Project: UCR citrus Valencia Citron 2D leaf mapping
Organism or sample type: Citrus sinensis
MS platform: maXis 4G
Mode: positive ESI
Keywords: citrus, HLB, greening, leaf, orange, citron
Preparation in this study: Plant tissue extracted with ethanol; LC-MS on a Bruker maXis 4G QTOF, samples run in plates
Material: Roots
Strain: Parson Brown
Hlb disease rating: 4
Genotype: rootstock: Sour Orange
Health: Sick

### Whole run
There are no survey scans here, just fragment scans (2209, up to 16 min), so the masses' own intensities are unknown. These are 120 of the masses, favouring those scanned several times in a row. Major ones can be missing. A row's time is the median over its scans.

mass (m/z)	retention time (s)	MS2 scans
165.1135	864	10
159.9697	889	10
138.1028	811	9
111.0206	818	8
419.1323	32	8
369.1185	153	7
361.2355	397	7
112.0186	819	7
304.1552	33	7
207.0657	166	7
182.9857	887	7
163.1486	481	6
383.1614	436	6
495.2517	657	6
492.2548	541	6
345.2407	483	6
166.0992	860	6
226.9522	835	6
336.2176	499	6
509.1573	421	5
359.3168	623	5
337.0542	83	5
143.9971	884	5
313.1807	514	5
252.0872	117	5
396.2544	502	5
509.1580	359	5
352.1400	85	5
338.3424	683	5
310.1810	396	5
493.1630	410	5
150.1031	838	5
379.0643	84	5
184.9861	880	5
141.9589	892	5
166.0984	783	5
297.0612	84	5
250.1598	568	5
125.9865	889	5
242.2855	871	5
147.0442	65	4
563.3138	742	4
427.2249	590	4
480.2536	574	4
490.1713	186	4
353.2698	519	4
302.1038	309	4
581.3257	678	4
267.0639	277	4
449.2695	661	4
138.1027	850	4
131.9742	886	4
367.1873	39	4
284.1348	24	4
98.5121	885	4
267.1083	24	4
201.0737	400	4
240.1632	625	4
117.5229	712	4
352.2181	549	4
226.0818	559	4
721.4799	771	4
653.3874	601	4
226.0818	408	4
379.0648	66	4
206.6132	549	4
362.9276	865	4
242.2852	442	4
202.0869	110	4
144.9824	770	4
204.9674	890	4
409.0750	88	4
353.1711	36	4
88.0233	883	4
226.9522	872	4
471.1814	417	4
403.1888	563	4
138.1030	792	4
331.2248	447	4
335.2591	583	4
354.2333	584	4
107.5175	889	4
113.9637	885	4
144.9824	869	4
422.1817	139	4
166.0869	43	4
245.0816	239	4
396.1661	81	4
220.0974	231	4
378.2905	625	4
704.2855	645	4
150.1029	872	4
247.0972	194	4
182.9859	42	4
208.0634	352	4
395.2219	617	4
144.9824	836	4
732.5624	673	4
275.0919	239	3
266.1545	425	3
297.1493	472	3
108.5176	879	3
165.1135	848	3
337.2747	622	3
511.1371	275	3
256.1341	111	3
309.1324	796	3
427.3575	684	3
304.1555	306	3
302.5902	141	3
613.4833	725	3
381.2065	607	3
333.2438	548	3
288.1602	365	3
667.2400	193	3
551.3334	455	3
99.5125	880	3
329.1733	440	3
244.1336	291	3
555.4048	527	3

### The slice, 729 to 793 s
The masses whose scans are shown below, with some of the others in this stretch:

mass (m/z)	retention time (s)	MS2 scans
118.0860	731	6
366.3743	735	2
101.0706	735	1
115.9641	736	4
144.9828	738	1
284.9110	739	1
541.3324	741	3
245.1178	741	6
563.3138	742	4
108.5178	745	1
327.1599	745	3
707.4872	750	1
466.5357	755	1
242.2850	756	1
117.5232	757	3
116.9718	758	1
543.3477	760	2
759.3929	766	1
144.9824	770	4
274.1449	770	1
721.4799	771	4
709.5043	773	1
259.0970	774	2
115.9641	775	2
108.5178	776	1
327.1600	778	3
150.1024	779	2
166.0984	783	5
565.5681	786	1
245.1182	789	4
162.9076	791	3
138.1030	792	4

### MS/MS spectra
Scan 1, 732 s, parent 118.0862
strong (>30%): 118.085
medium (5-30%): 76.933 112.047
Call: The ion is C5H12NO2+. This scan alone may not settle the call.

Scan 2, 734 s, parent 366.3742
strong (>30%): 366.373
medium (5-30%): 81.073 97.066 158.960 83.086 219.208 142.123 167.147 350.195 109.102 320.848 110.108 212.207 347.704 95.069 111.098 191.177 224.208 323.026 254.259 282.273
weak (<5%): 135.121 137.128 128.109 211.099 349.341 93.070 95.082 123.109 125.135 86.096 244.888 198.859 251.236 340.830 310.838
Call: The ion is C24H48NO+. This scan alone may not settle the call.

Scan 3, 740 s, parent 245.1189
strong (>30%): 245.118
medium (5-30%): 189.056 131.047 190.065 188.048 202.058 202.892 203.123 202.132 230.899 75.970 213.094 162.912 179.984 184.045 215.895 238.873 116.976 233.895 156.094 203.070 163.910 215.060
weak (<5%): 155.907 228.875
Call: Tentative composition C15H17O3+. This scan alone may not settle the call.

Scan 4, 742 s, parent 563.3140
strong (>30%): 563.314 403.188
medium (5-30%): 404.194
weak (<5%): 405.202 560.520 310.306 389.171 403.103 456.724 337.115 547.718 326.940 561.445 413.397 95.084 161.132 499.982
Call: Ranked ion formulas (unconfirmed): C33H43N2O6+ 0.09.

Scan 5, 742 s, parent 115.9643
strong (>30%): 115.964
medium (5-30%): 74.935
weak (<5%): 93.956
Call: Reads as inorganic or metal-containing ion. Confidence 0.80.

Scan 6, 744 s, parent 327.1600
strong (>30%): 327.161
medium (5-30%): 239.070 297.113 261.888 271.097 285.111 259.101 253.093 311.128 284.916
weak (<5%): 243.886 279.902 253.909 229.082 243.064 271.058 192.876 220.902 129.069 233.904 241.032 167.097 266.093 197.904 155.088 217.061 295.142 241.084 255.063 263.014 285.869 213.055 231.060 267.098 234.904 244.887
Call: C20H23O4+; most likely C20H22O4 as [M+H]+. No structure assigned.

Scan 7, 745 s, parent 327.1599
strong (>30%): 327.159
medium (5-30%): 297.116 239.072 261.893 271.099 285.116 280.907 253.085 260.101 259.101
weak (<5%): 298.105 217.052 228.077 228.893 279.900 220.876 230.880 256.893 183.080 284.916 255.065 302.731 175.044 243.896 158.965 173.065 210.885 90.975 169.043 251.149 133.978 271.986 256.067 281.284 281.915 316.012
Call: C20H23O4+; most likely C20H22O4 as [M+H]+. No structure assigned.

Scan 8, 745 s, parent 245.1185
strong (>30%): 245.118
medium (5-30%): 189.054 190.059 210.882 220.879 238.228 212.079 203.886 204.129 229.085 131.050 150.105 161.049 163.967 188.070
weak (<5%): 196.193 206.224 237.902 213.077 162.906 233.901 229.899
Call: Tentatively Osthole, COc1ccc2ccc(=O)oc2c1CC=C(C)C or a related isomer (C15H16O3, [M+H]+).

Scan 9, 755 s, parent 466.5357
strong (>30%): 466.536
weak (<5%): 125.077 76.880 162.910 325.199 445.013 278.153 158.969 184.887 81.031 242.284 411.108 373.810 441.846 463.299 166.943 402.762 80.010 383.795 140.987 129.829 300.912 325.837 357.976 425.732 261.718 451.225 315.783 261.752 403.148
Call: Tentative composition C32H68N+.

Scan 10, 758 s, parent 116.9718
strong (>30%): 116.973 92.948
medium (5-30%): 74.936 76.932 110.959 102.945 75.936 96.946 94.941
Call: Reads as inorganic or metal-containing ion. Confidence 0.80.

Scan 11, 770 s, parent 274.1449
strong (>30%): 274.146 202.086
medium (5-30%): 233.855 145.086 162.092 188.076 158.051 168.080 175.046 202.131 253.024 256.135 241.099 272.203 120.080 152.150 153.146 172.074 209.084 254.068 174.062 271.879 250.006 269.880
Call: The ion is C16H20NO3+.

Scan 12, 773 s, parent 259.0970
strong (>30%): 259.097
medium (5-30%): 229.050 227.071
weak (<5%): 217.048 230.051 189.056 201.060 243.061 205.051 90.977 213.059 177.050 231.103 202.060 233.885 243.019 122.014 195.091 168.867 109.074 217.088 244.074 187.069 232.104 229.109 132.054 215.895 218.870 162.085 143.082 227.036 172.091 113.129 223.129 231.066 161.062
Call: The ion is C15H15O4+. This scan alone may not settle the call. Confidence 0.98.
Peak assignments: m/z 259.097 C15H15O4+ (precursor); m/z 231.103 C14H15O3+ (loss of CO); m/z 229.050 C13H9O4+ (loss of C2H6); m/z 227.071 C14H11O3+ (loss of CH4O); m/z 205.051 C11H9O4+ (loss of C4H6); m/z 189.056 C11H9O3+ (loss of C4H6O)

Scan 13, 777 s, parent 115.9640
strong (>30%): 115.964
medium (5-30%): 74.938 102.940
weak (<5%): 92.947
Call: Reads as inorganic or metal-containing ion. This scan alone may not settle the call. Confidence 0.78.

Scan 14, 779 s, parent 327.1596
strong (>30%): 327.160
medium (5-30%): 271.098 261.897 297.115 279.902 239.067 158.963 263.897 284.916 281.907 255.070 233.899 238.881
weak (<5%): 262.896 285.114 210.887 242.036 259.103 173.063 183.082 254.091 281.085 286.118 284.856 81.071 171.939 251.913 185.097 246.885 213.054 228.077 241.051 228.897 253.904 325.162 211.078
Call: Tentative composition C20H23O4+.

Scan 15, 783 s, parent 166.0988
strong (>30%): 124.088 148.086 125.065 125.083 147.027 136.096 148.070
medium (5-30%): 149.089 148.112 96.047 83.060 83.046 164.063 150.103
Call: Neutral losses: C2H2O to 124.088. Fragments with one fitting formula: 124.088 C6H10N3+.

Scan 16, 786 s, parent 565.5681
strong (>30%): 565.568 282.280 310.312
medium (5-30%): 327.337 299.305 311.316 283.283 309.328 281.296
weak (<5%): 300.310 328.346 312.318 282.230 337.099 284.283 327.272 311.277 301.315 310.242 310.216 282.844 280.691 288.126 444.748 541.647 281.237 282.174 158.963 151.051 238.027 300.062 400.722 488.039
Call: Likely N-[2-(hexadecanoylamino)ethyl]octadecanamide, CCCCCCCCCCCCCCCCCC(=O)NCCNC(=O)CCCCCCCCCCCCCCC or a close isomer (C36H72N2O2, [M+H]+). Confidence 0.73. Likely class: Fatty Acyls.
Peak assignments: m/z 565.568 C36H73N2O2+ (precursor); m/z 327.337 C20H43N2O+; m/z 310.312 C20H40NO+; m/z 309.328 C20H41N2+; m/z 282.280 C18H36NO+; m/z 281.296 C18H37N2+

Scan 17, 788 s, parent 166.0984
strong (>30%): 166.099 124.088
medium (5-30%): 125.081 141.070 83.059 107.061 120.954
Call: C8H12N3O+; most likely C8H11N3O as [M+H]+. No structure assigned. This scan alone may not settle the call. Confidence 0.85.
Peak assignments: m/z 166.099 C8H12N3O+ (precursor); m/z 124.088 C6H10N3+ (loss of C2H2O); m/z 107.061 C6H7N2+ (loss of C2H5NO)
Chance of each structure for C8H11N3O [M+H]+: N-(4,6-dimethylpyrimidin-2-yl)acetamide, CC(=O)Nc1nc(C)cc(C)n1, p=0.28; N-(2,4-diaminophenyl)acetamide, CC(=O)Nc1ccc(N)cc1N, p=0.04; other, p=0.68

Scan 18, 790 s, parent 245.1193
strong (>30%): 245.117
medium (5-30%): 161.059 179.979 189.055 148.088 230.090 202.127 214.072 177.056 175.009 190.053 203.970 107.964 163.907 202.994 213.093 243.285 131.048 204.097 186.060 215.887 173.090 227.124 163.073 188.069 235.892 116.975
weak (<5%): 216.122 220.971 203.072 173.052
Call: Neutral losses: CH4O to 213.093, C3H6 to 203.072, C5H8 to 177.056.

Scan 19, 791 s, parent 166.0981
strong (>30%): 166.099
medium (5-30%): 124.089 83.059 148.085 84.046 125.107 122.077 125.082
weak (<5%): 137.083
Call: The ion is C8H12N3O+. This scan alone may not settle the call.

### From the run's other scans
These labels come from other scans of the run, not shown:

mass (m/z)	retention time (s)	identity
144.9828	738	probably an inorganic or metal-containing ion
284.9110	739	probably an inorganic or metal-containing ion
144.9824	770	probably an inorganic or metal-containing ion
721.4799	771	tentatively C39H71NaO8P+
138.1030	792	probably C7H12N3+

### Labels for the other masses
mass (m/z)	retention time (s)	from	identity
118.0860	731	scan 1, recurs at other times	probably C5H12NO2+ (perhaps background, or a peak's tail)
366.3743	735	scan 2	probably C24H48NO+
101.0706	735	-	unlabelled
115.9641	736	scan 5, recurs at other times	probably an inorganic or metal-containing ion (perhaps background, or a peak's tail)
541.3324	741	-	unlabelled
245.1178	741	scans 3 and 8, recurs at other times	tentatively Osthole or an isomer, C15H16O3 [M+H]+ (perhaps background, or a peak's tail)
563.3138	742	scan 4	unlabelled
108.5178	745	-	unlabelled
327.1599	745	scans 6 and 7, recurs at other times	probably C20H22O4 [M+H]+ (perhaps background, or a peak's tail)
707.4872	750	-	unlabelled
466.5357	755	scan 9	tentatively C32H68N+
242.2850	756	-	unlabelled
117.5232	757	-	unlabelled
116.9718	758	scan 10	probably an inorganic or metal-containing ion
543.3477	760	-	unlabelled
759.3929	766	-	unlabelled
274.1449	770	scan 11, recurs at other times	probably C16H20NO3+ (perhaps background, or a peak's tail)
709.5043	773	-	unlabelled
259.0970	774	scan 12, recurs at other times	probably C15H15O4+ (perhaps background, or a peak's tail)
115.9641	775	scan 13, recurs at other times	probably an inorganic or metal-containing ion (perhaps background, or a peak's tail)
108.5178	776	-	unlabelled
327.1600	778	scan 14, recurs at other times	tentatively C20H23O4+ (perhaps background, or a peak's tail)
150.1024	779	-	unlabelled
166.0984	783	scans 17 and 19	probably C8H11N3O [M+H]+
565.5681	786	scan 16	likely N-[2-(hexadecanoylamino)ethyl]octadecanamide or an isomer, C36H72N2O2 [M+H]+, usually a lab contaminant
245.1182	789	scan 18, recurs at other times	unlabelled (perhaps background, or a peak's tail)
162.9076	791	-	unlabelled